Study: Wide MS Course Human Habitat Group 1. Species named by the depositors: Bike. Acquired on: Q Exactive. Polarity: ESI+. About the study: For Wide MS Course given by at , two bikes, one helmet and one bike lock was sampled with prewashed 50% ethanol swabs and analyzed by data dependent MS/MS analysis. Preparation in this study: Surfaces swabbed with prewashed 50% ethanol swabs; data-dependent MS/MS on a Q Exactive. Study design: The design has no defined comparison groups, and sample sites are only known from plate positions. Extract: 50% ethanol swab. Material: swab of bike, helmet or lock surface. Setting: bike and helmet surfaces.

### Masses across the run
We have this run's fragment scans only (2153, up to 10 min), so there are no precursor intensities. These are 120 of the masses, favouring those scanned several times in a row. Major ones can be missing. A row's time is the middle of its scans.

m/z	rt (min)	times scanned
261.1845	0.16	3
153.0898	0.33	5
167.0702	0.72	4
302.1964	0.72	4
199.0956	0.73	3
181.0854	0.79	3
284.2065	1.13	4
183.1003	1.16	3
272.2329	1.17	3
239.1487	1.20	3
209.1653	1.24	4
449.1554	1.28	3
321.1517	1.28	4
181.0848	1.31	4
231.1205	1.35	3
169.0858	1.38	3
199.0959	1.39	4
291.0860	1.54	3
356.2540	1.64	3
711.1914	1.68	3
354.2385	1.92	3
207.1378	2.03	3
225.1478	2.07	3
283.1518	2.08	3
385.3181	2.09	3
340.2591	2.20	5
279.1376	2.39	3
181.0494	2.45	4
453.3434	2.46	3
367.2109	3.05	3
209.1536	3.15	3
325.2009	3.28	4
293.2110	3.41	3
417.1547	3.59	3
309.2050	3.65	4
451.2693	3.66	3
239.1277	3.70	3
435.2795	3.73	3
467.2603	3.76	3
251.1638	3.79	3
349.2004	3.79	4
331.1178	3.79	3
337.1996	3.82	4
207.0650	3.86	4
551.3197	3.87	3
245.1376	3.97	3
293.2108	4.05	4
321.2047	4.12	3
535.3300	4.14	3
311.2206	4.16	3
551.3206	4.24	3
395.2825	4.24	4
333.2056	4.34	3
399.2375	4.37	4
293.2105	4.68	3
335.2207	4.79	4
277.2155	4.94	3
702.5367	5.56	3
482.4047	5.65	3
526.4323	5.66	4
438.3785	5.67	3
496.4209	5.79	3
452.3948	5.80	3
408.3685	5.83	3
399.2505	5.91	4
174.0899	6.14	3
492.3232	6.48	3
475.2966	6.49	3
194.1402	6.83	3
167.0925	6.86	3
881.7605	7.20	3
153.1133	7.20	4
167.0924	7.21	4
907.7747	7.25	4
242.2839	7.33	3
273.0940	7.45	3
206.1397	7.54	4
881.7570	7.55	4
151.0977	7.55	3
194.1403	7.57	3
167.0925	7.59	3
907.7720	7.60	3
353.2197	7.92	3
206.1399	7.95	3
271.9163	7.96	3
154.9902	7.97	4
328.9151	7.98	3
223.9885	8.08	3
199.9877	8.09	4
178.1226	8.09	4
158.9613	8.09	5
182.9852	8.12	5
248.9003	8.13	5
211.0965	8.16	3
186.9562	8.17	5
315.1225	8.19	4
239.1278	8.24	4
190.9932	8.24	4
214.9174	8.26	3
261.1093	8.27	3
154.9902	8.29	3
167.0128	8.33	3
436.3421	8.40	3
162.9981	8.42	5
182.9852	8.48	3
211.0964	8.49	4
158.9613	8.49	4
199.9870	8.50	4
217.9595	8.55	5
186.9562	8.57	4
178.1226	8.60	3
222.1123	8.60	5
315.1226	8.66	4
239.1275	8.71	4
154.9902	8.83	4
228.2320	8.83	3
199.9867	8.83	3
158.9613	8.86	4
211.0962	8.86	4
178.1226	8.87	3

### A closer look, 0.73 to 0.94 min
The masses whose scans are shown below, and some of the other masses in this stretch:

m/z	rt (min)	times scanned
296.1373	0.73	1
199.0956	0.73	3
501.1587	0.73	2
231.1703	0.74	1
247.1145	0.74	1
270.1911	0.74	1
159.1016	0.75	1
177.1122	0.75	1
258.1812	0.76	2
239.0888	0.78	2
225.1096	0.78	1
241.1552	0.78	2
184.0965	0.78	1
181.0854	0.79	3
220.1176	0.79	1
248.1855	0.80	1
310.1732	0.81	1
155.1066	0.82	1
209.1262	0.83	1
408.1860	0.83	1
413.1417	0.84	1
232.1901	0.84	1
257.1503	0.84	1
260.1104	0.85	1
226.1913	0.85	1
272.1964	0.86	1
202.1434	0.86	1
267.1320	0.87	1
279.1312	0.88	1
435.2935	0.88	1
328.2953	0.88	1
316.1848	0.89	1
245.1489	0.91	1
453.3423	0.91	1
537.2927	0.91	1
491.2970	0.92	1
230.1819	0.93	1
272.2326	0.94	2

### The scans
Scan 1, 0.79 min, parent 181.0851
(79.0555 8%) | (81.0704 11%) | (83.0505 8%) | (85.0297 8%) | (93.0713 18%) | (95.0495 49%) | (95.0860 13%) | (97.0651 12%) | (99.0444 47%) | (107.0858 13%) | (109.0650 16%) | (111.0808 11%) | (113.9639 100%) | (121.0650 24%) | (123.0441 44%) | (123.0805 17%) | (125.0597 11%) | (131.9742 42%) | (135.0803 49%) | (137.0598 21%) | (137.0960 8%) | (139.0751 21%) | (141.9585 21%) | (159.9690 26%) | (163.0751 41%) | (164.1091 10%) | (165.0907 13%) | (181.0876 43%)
Tentative composition C10H13O3+.
Peak assignments:
- m/z 181.0876 precursor
- m/z 163.0751 C10H11O2+ loss of H2O
- m/z 139.0751 C8H11O2+ loss of C2H2O
- m/z 137.0960 C9H13O+ loss of CO2
- m/z 137.0598 C8H9O2+ loss of C2H4O
- m/z 125.0597 C7H9O2+ loss of C3H4O
- m/z 123.0441 C7H7O2+ loss of C3H6O
- m/z 121.0650 C8H9O+ loss of C2H4O2
- m/z 111.0808 C7H11O+ loss of C3H2O2
- m/z 109.0650 C7H9O+ loss of C3H4O2
- m/z 107.0858 C8H11+ loss of C2H2O3
- m/z 99.0444 C5H7O2+ loss of C5H6O
- m/z 97.0651 C6H9O+ loss of C4H4O2
- m/z 95.0860 C7H11+ loss of C3H2O3
- m/z 95.0495 C6H7O+ loss of C4H6O2
- m/z 81.0704 C6H9+

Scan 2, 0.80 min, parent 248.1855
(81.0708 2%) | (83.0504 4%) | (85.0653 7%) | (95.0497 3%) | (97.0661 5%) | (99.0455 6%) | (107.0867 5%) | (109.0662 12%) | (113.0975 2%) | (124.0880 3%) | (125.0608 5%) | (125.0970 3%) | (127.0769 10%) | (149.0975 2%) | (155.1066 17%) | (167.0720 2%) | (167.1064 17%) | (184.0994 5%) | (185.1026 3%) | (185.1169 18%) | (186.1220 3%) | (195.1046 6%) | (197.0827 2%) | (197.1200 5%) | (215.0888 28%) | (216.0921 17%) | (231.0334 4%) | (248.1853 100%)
Tentative composition C12H26NO4+. A better scan would help confirm this.

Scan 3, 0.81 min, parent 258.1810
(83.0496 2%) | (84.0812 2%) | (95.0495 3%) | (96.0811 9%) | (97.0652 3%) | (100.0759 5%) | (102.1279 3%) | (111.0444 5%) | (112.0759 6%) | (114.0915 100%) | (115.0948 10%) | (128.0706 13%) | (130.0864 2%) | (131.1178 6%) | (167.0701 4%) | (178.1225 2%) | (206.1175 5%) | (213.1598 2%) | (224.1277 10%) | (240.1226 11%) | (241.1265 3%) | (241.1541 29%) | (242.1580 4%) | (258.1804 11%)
Composition C12H24N3O3+; not identified further.
Peak assignments:
- m/z 258.1804 precursor
- m/z 241.1541 C12H21N2O3+ loss of NH3
- m/z 131.1178 C6H15N2O+
- m/z 128.0706 C6H10NO2+
- m/z 114.0915 C6H12NO+
- m/z 112.0759 C6H10NO+
- m/z 111.0444 C6H7O2+
- m/z 100.0759 C5H10NO+
- m/z 96.0811 C6H10N+

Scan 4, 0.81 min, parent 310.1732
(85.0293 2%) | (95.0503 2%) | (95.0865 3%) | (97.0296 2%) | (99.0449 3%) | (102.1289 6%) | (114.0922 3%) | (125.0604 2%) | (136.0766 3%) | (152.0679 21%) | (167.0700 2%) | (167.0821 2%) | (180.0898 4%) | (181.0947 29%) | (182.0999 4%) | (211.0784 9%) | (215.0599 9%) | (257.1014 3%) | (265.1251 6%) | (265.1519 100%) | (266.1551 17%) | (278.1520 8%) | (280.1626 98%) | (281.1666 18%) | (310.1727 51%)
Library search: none. No formula scored well. Precursor loses CH2O to 280.1626, CH3NO to 265.1519.

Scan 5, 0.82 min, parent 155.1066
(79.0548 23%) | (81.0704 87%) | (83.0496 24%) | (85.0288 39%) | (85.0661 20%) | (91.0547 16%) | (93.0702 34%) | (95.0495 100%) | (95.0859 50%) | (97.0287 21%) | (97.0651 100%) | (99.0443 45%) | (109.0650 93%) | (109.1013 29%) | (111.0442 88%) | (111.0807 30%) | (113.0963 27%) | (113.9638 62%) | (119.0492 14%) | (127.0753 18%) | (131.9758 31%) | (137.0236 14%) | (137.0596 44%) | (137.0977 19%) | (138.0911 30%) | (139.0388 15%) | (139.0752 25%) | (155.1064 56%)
Composition C9H15O2+; not identified further.
Peak assignments:
- m/z 155.1064 precursor
- m/z 139.0752 C8H11O2+ loss of CH4
- m/z 127.0753 C7H11O2+ loss of C2H4
- m/z 113.0963 C7H13O+ loss of C2H2O
- m/z 111.0807 C7H11O+ loss of C2H4O
- m/z 111.0442 C6H7O2+ loss of C3H8
- m/z 109.1013 C8H13+ loss of CH2O2
- m/z 109.0650 C7H9O+ loss of C2H6O
- m/z 99.0443 C5H7O2+ loss of C4H8
- m/z 97.0651 C6H9O+ loss of C3H6O
- m/z 97.0287 C5H5O2+ loss of C4H10
- m/z 95.0859 C7H11+ loss of C2H4O2
- m/z 95.0495 C6H7O+ loss of C3H8O
- m/z 93.0702 C7H9+ loss of C2H6O2
- m/z 91.0547 C7H7+
- m/z 85.0288 C4H5O2+ loss of C5H10
- m/z 83.0496 C5H7O+ loss of C4H8O
- m/z 81.0704 C6H9+ loss of C3H6O2
- m/z 79.0548 C6H7+ loss of C3H8O2

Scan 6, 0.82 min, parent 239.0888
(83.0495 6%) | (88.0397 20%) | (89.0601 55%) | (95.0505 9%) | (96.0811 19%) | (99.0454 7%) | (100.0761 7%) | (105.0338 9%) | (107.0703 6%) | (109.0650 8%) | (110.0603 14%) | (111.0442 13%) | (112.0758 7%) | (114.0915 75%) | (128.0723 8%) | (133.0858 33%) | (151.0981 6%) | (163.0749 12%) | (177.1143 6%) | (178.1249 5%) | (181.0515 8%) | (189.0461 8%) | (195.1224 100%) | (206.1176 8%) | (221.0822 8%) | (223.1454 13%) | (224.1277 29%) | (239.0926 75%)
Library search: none. No formula scored well. By mass alone: 151.0981 C7H11N4+, 111.0442 C6H7O2+, 110.0603 C6H8NO+, 109.0650 C7H9O+, 107.0703 C4H11O3+, 100.0761 C5H10NO+, 96.0811 C6H10N+, 89.0601 C4H9O2+, 88.0397 C3H6NO2+, 83.0495 C5H7O+. Often a marker: 89.0601 (polyethylene glycol unit); isomers are possible.

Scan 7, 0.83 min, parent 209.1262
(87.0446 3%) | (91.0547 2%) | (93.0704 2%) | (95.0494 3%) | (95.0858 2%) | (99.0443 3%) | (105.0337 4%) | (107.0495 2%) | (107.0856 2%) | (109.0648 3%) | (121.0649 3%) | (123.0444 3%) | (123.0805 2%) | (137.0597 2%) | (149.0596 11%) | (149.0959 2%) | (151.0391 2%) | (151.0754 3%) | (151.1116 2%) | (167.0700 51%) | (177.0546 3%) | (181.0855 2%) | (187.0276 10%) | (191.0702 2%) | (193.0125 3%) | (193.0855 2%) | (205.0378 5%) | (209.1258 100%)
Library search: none. No formula scored well. By mass alone: 99.0443 C5H7O2+, 87.0446 C4H7O2+.

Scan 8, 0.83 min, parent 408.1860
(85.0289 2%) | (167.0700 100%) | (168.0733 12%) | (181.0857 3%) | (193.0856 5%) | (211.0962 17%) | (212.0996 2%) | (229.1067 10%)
[M+NH4]+ of C17H26O10; a weak lead is COc1cc(CC(O)CO)cc(OC)c1OC1OC(CO)C(O)C(O)C1O or something close to it.
Peak assignments:
- m/z 229.1067 C11H17O5+
- m/z 211.0962 C11H15O4+
- m/z 193.0856 C11H13O3+
- m/z 167.0700 C9H11O3+

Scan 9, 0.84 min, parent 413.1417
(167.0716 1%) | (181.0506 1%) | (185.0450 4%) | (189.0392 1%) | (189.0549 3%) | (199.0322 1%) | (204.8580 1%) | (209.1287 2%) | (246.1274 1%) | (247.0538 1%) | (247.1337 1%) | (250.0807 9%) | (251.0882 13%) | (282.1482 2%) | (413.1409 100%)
Elutes with scan 8, and together they fit one molecule, C17H26O10, as [M+NH4]+ there and [M+Na]+ here. So this ion is probably C17H26NaO10+.
Peak assignments:
- m/z 413.1409 precursor
- m/z 251.0882 C11H16NaO5+
- m/z 250.0807 C11H15NaO5+•
- m/z 247.1337 C15H19O3+
- m/z 189.0549 C11H9O3+
- m/z 189.0392 C7H9O6+
- m/z 185.0450 C8H9O5+
- m/z 181.0506 C9H9O4+
Possible structures for C17H26O10 [M+Na]+ (probability):
- 0.19 COc1cc(CC(O)CO)cc(OC)c1OC1OC(CO)C(O)C(O)C1O
- 0.81 not listed

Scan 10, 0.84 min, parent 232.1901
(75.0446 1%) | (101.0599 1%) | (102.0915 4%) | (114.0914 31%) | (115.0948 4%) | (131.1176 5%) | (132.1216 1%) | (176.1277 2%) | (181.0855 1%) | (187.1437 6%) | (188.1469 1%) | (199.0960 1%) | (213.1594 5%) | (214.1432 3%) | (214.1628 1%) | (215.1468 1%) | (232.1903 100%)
Tentative composition C12H26NO3+.
Peak assignments:
- m/z 232.1903 precursor
- m/z 176.1277 C8H18NO3+ loss of C4H8
- m/z 114.0914 C6H12NO+
- m/z 102.0915 C5H12NO+
- m/z 75.0446 C3H7O2+

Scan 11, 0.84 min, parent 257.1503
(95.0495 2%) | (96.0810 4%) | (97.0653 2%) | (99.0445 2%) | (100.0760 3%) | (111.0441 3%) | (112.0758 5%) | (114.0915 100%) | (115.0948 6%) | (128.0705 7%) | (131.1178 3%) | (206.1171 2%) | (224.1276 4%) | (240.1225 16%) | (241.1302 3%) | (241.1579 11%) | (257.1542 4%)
Composition C12H21N2O4+; not identified further.
Peak assignments:
- m/z 240.1225 C12H18NO4+ loss of NH3
- m/z 128.0705 C6H10NO2+
- m/z 114.0915 C6H12NO+
- m/z 112.0758 C6H10NO+
- m/z 96.0810 C6H10N+

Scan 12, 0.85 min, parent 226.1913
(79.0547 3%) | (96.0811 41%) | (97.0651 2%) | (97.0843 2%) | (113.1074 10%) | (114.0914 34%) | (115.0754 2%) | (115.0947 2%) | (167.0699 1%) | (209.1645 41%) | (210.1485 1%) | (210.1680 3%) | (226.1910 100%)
C12H24N3O+; most likely C12H23N3O as [M+H]+. No structure assigned.
Peak assignments:
- m/z 226.1910 precursor
- m/z 209.1645 C12H21N2O+ loss of NH3
- m/z 114.0914 C6H12NO+
- m/z 113.1074 C6H13N2+
- m/z 97.0651 C6H9O+
- m/z 96.0811 C6H10N+
- m/z 79.0547 C6H7+

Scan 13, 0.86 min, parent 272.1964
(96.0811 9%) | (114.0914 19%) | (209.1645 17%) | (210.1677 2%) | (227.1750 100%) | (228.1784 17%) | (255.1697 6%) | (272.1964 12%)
Tentative composition C13H26N3O3+. This ion alone may not settle the call.
Peak assignments:
- m/z 272.1964 precursor
- m/z 255.1697 C13H23N2O3+ loss of NH3
- m/z 227.1750 C12H23N2O2+ loss of CH3NO
- m/z 209.1645 C12H21N2O+ loss of CH5NO2
- m/z 114.0914 C6H12NO+
- m/z 96.0811 C6H10N+

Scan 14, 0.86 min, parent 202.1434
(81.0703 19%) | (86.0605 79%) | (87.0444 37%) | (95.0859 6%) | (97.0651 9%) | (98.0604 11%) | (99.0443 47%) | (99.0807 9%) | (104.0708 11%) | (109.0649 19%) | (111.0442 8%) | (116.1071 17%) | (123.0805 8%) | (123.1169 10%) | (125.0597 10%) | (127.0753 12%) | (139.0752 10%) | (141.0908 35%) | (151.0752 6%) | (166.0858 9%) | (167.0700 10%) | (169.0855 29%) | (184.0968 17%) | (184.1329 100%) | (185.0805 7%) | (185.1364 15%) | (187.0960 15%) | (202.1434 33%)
C10H20NO3+; most likely C10H19NO3 as [M+H]+. No structure assigned.
Peak assignments:
- m/z 202.1434 precursor
- m/z 184.1329 C10H18NO2+ loss of H2O
- m/z 141.0908 C8H13O2+ loss of C2H7NO
- m/z 139.0752 C8H11O2+
- m/z 127.0753 C7H11O2+ loss of C3H9NO
- m/z 125.0597 C7H9O2+
- m/z 123.1169 C9H15+ loss of CH5NO3
- m/z 116.1071 C6H14NO+ loss of C4H6O2
- m/z 111.0442 C6H7O2+
- m/z 109.0649 C7H9O+
- m/z 104.0708 C4H10NO2+ loss of C6H10O
- m/z 99.0807 C6H11O+
- m/z 99.0443 C5H7O2+
- m/z 98.0604 C5H8NO+
- m/z 97.0651 C6H9O+
- m/z 95.0859 C7H11+
- m/z 87.0444 C4H7O2+
- m/z 86.0605 C4H8NO+
- m/z 81.0703 C6H9+

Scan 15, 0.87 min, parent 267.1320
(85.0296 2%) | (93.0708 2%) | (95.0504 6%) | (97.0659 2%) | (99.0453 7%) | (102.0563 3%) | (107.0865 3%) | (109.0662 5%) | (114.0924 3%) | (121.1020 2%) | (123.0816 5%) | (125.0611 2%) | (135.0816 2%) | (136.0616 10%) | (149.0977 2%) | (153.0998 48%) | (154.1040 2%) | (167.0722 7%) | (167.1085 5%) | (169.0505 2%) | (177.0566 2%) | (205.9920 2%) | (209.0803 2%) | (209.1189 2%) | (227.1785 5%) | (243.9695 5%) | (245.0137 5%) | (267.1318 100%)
C11H20N2NaO4+; most likely C11H20N2O4 as [M+Na]+. No structure assigned. This ion alone may not settle the call.
Peak assignments:
- m/z 267.1318 precursor
- m/z 153.0998 C6H14N2NaO+
- m/z 121.1020 C9H13+
- m/z 114.0924 C6H12NO+
- m/z 107.0865 C8H11+
- m/z 93.0708 C7H9+

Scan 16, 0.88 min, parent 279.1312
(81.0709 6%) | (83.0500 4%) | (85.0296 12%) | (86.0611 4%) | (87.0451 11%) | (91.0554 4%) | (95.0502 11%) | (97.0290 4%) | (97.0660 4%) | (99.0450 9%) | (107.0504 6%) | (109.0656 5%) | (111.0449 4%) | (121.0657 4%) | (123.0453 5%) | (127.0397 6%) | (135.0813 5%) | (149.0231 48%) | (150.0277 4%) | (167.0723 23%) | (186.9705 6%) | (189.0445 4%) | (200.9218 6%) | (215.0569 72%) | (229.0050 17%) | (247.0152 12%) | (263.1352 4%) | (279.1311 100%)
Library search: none. No formula scored well. By mass alone: 127.0397 C6H7O3+, 109.0656 C7H9O+, 97.0290 C5H5O2+.

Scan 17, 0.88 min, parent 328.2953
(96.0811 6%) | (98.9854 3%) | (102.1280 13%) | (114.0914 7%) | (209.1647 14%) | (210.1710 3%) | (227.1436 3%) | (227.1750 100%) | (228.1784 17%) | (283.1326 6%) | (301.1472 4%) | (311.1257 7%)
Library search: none. Candidate ion formulas, none certain: C18H38N3O2+, score 0.23. By mass alone: 114.0914 C6H12NO+, 102.1280 C6H16N+, 96.0811 C6H10N+.

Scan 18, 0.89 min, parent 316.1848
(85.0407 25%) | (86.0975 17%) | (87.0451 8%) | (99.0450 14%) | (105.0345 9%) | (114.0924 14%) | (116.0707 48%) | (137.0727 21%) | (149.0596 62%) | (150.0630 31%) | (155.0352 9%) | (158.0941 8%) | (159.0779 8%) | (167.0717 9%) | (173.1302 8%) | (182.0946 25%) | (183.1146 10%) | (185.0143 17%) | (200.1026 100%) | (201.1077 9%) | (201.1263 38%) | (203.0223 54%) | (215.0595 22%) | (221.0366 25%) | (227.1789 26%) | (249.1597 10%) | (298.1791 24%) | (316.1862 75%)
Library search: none. No formula scored well. By mass alone: 116.0707 C5H10NO2+.

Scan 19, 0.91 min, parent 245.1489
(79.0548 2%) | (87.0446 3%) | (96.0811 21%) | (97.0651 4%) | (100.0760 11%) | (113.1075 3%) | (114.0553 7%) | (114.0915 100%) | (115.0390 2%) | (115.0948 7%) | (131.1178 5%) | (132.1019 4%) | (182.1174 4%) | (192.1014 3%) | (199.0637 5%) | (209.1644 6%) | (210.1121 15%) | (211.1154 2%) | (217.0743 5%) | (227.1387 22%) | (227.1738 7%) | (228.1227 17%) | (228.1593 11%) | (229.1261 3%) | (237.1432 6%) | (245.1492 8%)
C11H21N2O4+; most likely C11H20N2O4 as [M+H]+. No structure assigned.
Peak assignments:
- m/z 245.1492 precursor
- m/z 228.1227 C11H18NO4+ loss of NH3
- m/z 227.1387 C11H19N2O3+ loss of H2O
- m/z 210.1121 C11H16NO3+ loss of H2O + NH3
- m/z 182.1174 C10H16NO2+ loss of CH5NO2
- m/z 131.1178 C6H15N2O+
- m/z 114.0915 C6H12NO+
- m/z 114.0553 C5H8NO2+
- m/z 100.0760 C5H10NO+
- m/z 97.0651 C6H9O+
- m/z 96.0811 C6H10N+

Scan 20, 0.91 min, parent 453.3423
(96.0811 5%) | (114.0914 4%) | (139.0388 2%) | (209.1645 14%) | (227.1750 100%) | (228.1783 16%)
Tentative composition C24H45N4O4+.
Peak assignments:
- m/z 227.1750 C12H23N2O2+
- m/z 209.1645 C12H21N2O+
- m/z 96.0811 C6H10N+

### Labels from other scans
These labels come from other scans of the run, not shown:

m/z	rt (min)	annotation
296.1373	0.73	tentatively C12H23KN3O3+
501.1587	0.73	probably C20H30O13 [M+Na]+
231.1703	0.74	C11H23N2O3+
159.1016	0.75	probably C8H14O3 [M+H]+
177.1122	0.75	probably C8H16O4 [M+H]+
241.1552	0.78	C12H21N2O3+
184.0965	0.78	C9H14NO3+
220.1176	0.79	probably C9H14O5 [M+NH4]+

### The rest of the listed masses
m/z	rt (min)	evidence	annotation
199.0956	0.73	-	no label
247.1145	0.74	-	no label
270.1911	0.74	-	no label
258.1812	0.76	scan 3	C12H24N3O3+
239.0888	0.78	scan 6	no label
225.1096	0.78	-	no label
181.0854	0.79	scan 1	tentatively C10H13O3+
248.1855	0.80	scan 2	tentatively C12H26NO4+
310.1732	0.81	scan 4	no label
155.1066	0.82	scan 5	C9H15O2+
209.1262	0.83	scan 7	no label
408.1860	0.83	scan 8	tentatively COc1cc(CC(O)CO)cc(OC)c1OC1OC(CO)C(O)C(O)C1O or an isomer, C17H26O10 [M+NH4]+
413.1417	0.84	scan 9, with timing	probably [M+Na]+ of the molecule that gives 408.1860 (tentatively COc1cc(CC(O)CO)cc(OC)c1OC1OC(CO)C(O)C(O)C1O or an isomer)
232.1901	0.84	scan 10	tentatively C12H26NO3+
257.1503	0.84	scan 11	C12H21N2O4+
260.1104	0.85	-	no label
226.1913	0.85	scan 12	probably C12H23N3O [M+H]+
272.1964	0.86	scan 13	tentatively C13H26N3O3+
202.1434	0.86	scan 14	probably C10H19NO3 [M+H]+
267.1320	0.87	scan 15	probably C11H20N2O4 [M+Na]+
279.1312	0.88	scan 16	no label
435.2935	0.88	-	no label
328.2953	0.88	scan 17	no label
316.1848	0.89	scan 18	no label
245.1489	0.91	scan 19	probably C11H20N2O4 [M+H]+
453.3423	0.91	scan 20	tentatively C24H45N4O4+
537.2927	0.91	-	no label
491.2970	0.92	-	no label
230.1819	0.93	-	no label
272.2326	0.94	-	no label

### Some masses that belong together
- At 0.83 min, 2 masses probably come from one molecule, tentatively COc1cc(CC(O)CO)cc(OC)c1OC1OC(CO)C(O)C(O)C1O or an isomer (C17H26O10): 408.1860 [M+NH4]+ and 413.1417 [M+Na]+.